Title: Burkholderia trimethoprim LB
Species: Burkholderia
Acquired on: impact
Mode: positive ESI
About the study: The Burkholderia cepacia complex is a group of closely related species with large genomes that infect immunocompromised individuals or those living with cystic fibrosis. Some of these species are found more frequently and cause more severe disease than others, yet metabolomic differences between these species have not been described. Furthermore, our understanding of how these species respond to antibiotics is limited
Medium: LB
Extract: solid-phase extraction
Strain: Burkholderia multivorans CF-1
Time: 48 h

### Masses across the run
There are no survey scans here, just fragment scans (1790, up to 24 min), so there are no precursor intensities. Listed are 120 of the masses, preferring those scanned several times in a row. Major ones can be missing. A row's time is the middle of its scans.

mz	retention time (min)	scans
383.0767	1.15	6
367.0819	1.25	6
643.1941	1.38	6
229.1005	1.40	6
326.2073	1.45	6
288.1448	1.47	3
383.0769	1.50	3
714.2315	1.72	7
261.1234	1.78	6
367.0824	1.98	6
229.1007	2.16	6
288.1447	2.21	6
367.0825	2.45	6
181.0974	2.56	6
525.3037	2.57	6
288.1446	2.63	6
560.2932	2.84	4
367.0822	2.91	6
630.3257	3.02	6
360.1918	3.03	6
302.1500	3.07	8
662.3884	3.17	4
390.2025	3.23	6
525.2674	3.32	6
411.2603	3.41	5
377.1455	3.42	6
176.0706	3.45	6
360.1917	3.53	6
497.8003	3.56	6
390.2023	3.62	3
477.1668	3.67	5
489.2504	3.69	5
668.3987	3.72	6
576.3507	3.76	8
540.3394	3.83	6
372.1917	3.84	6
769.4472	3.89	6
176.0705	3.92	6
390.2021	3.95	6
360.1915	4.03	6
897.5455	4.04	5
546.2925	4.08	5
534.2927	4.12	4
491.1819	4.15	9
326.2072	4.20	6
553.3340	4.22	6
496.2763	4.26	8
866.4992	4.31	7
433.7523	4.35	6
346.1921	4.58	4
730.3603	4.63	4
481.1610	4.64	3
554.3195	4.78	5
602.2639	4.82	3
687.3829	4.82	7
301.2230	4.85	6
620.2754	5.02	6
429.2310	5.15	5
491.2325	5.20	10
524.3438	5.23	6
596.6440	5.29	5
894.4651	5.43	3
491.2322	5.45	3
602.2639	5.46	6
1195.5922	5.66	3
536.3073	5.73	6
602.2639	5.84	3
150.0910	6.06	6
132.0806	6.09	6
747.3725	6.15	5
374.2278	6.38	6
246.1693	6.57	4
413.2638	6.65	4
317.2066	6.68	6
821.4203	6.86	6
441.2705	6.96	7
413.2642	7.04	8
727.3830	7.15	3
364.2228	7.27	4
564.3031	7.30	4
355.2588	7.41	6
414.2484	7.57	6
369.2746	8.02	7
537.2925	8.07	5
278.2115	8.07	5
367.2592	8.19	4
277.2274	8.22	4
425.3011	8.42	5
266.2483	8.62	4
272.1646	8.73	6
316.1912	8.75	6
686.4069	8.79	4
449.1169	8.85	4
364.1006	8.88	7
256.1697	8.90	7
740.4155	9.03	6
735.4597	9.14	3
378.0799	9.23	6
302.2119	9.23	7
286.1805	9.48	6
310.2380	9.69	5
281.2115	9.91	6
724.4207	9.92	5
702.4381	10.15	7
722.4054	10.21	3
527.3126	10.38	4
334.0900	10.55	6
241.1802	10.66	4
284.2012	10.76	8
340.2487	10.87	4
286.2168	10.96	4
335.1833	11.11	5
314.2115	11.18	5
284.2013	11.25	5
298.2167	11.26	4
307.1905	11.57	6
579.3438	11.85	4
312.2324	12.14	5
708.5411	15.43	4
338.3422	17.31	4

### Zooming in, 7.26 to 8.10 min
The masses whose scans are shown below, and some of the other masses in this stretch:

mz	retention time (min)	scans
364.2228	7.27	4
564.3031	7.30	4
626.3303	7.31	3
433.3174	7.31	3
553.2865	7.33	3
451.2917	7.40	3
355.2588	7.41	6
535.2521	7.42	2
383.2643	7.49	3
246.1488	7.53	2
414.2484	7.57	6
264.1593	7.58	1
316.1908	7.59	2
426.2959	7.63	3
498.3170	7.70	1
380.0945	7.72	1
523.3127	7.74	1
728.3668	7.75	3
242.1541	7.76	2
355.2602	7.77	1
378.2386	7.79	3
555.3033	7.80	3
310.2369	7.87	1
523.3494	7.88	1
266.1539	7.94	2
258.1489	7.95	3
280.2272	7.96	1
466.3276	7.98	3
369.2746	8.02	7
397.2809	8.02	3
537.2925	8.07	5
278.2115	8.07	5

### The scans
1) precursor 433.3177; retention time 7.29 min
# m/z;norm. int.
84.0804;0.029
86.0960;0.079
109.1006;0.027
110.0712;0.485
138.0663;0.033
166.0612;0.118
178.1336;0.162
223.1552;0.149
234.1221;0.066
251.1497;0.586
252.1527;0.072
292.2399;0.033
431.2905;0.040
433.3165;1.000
Ion formula probably C24H41N4O3+.
Fragment ions: 433.3165 C24H41N4O3+ precursor | 251.1497 C12H19N4O2+ | 223.1552 C11H19N4O+ | 178.1336 C10H16N3+ | 166.0612 C7H8N3O2+ | 138.0663 C6H8N3O+ | 110.0712 C5H8N3+ | 109.1006 C8H13+ | 86.0960 C5H12N+ | 84.0804 C5H10N+

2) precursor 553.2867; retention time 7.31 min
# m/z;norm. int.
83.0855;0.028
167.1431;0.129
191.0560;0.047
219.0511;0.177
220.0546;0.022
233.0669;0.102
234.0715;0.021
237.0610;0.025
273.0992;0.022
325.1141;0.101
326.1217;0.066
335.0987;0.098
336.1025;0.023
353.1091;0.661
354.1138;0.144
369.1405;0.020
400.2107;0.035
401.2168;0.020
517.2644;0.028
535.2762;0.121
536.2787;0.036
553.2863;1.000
Tentative formulas, best first: C26H41N4O9+ 0.45. Precursor loses H2O to 535.2762. Fragments with one fitting formula: 167.1431 C11H19O+.

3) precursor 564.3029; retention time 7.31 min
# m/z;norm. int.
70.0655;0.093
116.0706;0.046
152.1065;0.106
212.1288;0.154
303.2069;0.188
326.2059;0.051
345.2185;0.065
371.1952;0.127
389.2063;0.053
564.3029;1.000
Fragments with one fitting formula: 116.0706 C5H10NO2+, 70.0655 C4H8N+.

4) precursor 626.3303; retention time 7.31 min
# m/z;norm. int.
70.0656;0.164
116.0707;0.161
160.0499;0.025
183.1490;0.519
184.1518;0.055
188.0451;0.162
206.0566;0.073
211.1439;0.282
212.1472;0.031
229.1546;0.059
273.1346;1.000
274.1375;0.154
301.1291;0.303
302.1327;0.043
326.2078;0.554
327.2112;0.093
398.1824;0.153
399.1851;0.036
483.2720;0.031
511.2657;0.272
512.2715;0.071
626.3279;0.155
Likely formula C31H43N7O7 ([M+H]+, ion C31H44N7O7+).
Fragment ions: 626.3279 C31H44N7O7+ precursor | 511.2657 C26H35N6O5+ | 398.1824 C20H24N5O4+ | 273.1346 C14H17N4O2+ | 229.1546 C11H21N2O3+ | 211.1439 C11H19N2O2+ | 206.0566 C9H8N3O3+ | 188.0451 C9H6N3O2+ | 183.1490 C10H19N2O+ | 116.0707 C5H10NO2+ | 70.0656 C4H8N+

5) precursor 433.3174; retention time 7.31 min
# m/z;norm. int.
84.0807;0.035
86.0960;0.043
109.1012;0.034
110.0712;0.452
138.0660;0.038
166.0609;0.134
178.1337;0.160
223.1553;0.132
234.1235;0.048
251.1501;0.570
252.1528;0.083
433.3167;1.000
Ion formula probably C24H41N4O3+.
Fragment ions: 433.3167 C24H41N4O3+ precursor | 251.1501 C12H19N4O2+ | 234.1235 C12H16N3O2+ | 223.1553 C11H19N4O+ | 178.1337 C10H16N3+ | 166.0609 C7H8N3O2+ | 138.0660 C6H8N3O+ | 110.0712 C5H8N3+ | 109.1012 C8H13+ | 86.0960 C5H12N+ | 84.0807 C5H10N+

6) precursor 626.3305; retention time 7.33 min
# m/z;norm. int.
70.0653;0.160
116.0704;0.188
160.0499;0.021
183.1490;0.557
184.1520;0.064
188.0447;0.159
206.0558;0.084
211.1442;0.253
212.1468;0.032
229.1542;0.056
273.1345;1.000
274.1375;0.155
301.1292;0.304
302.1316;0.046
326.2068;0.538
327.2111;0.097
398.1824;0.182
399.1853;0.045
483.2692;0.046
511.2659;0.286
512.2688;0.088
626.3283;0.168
Likely formula C31H43N7O7 ([M+H]+, ion C31H44N7O7+).
Fragment ions: 626.3283 C31H44N7O7+ precursor | 511.2659 C26H35N6O5+ | 398.1824 C20H24N5O4+ | 326.2068 C16H28N3O4+ | 229.1542 C11H21N2O3+ | 211.1442 C11H19N2O2+ | 206.0558 C9H8N3O3+ | 188.0447 C9H6N3O2+ | 183.1490 C10H19N2O+ | 116.0704 C5H10NO2+ | 70.0653 C4H8N+

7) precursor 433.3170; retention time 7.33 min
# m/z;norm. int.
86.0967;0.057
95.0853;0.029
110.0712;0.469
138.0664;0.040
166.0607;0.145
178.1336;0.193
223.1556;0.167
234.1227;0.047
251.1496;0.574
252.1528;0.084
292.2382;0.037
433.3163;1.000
Ion formula probably C24H41N4O3+.
Fragment ions: 433.3163 C24H41N4O3+ precursor | 292.2382 C17H30N3O+ | 251.1496 C12H19N4O2+ | 234.1227 C12H16N3O2+ | 223.1556 C11H19N4O+ | 178.1336 C10H16N3+ | 166.0607 C7H8N3O2+ | 138.0664 C6H8N3O+ | 110.0712 C5H8N3+ | 95.0853 C7H11+ | 86.0967 C5H12N+

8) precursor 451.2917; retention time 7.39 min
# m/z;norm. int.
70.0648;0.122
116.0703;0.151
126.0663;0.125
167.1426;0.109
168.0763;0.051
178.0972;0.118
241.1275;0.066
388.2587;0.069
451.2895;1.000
Ion formula probably C23H39N4O5+.
Fragment ions: 451.2895 C23H39N4O5+ precursor | 388.2587 C22H34N3O3+ | 178.0972 C9H12N3O+ | 168.0763 C7H10N3O2+ | 167.1426 C11H19O+ | 126.0663 C5H8N3O+ | 116.0703 C5H10NO2+ | 70.0648 C4H8N+

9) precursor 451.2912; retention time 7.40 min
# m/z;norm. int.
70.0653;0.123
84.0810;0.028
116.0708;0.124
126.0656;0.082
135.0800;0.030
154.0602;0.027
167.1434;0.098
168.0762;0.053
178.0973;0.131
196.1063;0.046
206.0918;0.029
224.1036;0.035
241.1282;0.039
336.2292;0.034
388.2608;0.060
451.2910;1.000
Ion formula probably C23H39N4O5+.
Fragment ions: 451.2910 C23H39N4O5+ precursor | 388.2608 C22H34N3O3+ | 224.1036 C10H14N3O3+ | 206.0918 C10H12N3O2+ | 178.0973 C9H12N3O+ | 168.0762 C7H10N3O2+ | 167.1434 C11H19O+ | 154.0602 C6H8N3O2+ | 135.0800 C9H11O+ | 126.0656 C5H8N3O+ | 116.0708 C5H10NO2+ | 84.0810 C5H10N+ | 70.0653 C4H8N+

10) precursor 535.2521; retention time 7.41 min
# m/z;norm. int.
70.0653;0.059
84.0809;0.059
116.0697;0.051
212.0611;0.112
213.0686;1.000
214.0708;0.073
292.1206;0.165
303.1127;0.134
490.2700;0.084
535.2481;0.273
Fragments with one fitting formula: 84.0809 C5H10N+, 70.0653 C4H8N+.

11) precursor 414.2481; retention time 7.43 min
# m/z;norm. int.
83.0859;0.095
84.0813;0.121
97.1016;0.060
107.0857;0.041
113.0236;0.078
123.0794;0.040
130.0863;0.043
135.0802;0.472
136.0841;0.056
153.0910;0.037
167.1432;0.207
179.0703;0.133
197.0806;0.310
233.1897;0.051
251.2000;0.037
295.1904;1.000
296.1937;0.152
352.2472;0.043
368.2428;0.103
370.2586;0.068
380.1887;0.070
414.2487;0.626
Likely formula C21H35NO7 ([M+H]+, ion C21H36NO7+).
Fragment ions: 414.2487 C21H36NO7+ precursor | 370.2586 C20H36NO5+ | 368.2428 C20H34NO5+ | 352.2472 C20H34NO4+ | 295.1904 C17H27O4+ | 233.1897 C16H25O+ | 197.0806 C10H13O4+ | 179.0703 C10H11O3+ | 167.1432 C11H19O+ | 135.0802 C9H11O+ | 130.0863 C6H12NO2+ | 113.0236 C5H5O3+ | 107.0857 C8H11+ | 97.1016 C7H13+ | 84.0813 C5H10N+ | 83.0859 C6H11+

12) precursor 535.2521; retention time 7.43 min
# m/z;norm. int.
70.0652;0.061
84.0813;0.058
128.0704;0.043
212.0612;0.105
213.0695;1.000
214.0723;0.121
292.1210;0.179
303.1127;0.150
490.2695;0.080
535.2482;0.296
Fragments with one fitting formula: 84.0813 C5H10N+, 70.0652 C4H8N+.

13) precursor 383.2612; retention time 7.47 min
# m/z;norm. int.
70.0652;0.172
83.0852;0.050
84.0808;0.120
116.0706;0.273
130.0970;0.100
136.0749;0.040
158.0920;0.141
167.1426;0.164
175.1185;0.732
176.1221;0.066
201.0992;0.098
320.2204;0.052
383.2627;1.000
Fragments with one fitting formula: 158.0920 C6H12N3O2+, 130.0970 C5H12N3O+, 116.0706 C5H10NO2+, 84.0808 C5H10N+, 83.0852 C6H11+, 70.0652 C4H8N+.

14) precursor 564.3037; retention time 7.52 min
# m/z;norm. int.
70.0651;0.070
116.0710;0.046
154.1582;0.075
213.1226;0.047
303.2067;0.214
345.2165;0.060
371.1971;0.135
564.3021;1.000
Fragments with one fitting formula: 116.0710 C5H10NO2+, 70.0651 C4H8N+.

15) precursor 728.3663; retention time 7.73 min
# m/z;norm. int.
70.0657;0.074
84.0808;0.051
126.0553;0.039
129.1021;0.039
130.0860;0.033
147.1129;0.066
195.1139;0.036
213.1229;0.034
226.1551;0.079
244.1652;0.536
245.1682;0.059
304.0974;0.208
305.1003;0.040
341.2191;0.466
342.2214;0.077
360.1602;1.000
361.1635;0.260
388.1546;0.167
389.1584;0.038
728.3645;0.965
Fragments with one fitting formula: 147.1129 C6H15N2O2+, 84.0808 C5H10N+, 70.0657 C4H8N+.

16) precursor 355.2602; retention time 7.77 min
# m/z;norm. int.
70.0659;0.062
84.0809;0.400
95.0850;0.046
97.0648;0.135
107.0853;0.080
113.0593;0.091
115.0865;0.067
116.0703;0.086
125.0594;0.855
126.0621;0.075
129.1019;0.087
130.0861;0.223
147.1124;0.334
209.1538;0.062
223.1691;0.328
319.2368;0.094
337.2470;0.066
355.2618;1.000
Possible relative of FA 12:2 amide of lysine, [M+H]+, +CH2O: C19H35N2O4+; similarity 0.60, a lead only. Tentative formulas, best first: C19H35N2O4+ 0.79. The first would be C19H34N2O4 as [M+H]+. Under C19H35N2O4+: assigned product ions: 337.2470 C19H33N2O3+, 319.2368 C19H31N2O2+, 223.1691 C14H23O2+, 209.1538 C13H21O2+, 147.1124 C6H15N2O2+, 130.0861 C6H12NO2+, 129.1019 C6H13N2O+, 125.0594 C7H9O2+, 116.0703 C5H10NO2+, 115.0865 C5H11N2O+, 113.0593 C6H9O2+, 107.0853 C8H11+, 97.0648 C6H9O+, 95.0850 C7H11+, 84.0809 C5H10N+, 70.0659 C4H8N+.

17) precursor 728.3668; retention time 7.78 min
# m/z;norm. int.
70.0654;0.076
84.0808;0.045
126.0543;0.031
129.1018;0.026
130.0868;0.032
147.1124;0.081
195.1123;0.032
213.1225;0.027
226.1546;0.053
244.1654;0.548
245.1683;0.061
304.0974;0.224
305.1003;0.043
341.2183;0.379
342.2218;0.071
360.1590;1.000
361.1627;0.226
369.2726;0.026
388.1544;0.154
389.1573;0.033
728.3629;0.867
Fragments with one fitting formula: 147.1124 C6H15N2O2+, 70.0654 C4H8N+.

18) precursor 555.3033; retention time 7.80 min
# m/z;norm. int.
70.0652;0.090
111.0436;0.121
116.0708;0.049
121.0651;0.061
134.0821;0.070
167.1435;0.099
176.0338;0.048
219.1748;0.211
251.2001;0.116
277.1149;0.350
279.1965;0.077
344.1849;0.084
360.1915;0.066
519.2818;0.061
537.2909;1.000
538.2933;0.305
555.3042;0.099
Precursor loses H2O to 537.2909. Fragments with one fitting formula: 167.1435 C11H19O+, 121.0651 C8H9O+, 70.0652 C4H8N+.

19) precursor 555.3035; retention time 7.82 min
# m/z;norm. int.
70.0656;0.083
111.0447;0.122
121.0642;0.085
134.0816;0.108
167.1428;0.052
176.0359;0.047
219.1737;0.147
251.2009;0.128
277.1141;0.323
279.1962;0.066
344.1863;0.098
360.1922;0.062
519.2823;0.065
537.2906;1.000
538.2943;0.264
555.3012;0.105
Tentative formulas, best first: C26H43N4O9+ 0.20. Fragments with one fitting formula: 134.0816 C5H12NO3+, 111.0447 C6H7O2+, 70.0656 C4H8N+.

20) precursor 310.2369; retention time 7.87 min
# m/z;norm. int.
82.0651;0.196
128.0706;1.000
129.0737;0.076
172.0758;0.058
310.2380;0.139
Ion formula probably C18H32NO3+.
Fragment ions: 310.2380 C18H32NO3+ precursor | 128.0706 C6H10NO2+ | 82.0651 C5H8N+

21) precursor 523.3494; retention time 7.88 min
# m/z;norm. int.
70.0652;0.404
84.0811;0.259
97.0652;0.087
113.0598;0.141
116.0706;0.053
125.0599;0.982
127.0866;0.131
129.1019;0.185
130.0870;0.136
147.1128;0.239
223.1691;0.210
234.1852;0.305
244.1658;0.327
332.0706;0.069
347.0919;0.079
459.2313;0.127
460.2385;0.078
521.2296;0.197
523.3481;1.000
Tentative formulas, best first: C27H47N4O6+ 0.21. Fragments with one fitting formula: 147.1128 C6H15N2O2+, 130.0870 C6H12NO2+, 127.0866 C6H11N2O+, 125.0599 C7H9O2+, 116.0706 C5H10NO2+, 113.0598 C6H9O2+, 97.0652 C6H9O+, 84.0811 C5H10N+, 70.0652 C4H8N+.

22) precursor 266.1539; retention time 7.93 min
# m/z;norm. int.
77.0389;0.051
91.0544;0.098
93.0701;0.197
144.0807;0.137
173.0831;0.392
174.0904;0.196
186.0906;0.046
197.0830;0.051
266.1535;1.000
Likely formula C18H19NO ([M+H]+, ion C18H20NO+). Class: Quinolines and derivatives.
Fragment ions: 266.1535 C18H20NO+ precursor | 197.0830 C13H11NO+• | 186.0906 C12H12NO+ | 174.0904 C11H12NO+ | 173.0831 C11H11NO+• | 144.0807 C10H10N+ | 93.0701 C7H9+ | 91.0544 C7H7+ | 77.0389 C6H5+

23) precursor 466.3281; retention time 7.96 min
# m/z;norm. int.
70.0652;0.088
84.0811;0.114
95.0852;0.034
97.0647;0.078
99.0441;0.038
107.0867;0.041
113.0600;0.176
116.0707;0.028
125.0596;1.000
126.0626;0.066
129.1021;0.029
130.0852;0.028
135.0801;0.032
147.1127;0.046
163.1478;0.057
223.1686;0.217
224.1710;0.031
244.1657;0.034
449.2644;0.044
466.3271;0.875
Tentative formulas, best first: C25H44N3O5+ 0.62. The first would be C25H43N3O5 as [M+H]+. Under C25H44N3O5+: fragment formulas: 223.1686 C14H23O2+, 163.1478 C12H19+, 147.1127 C6H15N2O2+, 125.0596 C7H9O2+, 113.0600 C6H9O2+, 97.0647 C6H9O+, 84.0811 C5H10N+, 70.0652 C4H8N+.

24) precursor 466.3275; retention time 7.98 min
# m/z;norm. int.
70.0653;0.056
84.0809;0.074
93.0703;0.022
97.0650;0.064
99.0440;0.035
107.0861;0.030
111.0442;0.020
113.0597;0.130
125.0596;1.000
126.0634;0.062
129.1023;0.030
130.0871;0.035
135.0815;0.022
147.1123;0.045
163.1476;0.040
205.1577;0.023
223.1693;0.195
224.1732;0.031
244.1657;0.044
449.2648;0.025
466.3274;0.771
Tentative formulas, best first: C25H44N3O5+ 0.48. Fragments with one fitting formula: 125.0596 C7H9O2+, 113.0597 C6H9O2+, 97.0650 C6H9O+, 84.0809 C5H10N+, 70.0653 C4H8N+.

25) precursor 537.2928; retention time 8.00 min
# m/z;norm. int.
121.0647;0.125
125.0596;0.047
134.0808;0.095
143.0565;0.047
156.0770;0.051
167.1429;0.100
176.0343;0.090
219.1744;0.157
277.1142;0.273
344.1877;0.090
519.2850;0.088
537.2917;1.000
Tentative formulas, best first: C26H41N4O8+ 0.14. Fragments with one fitting formula: 134.0808 C5H12NO3+, 125.0596 C7H9O2+, 121.0647 C8H9O+.

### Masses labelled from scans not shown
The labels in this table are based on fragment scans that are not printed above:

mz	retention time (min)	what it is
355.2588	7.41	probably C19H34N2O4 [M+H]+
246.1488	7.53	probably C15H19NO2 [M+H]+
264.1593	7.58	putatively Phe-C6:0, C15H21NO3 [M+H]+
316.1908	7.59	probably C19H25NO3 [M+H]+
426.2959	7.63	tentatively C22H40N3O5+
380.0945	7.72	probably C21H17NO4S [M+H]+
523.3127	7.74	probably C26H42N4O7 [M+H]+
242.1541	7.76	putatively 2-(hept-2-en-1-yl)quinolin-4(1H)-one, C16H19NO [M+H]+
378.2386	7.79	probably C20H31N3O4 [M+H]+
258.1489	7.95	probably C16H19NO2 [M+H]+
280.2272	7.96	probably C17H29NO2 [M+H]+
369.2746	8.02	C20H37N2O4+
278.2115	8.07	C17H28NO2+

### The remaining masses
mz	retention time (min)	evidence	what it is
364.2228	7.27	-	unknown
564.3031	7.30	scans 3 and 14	unknown
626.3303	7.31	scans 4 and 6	probably C31H43N7O7 [M+H]+
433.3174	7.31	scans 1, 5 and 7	tentatively C24H41N4O3+
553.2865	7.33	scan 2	unknown
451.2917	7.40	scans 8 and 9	tentatively C23H39N4O5+
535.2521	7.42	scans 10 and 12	unknown
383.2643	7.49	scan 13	unknown
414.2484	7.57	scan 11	probably C21H35NO7 [M+H]+
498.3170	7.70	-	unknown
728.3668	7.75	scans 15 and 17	unknown
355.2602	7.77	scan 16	unknown
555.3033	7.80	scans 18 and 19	unknown
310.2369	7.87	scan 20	tentatively C18H32NO3+
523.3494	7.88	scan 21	unknown
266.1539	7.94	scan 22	probably C18H19NO [M+H]+
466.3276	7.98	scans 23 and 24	unknown
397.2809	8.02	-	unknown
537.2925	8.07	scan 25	unknown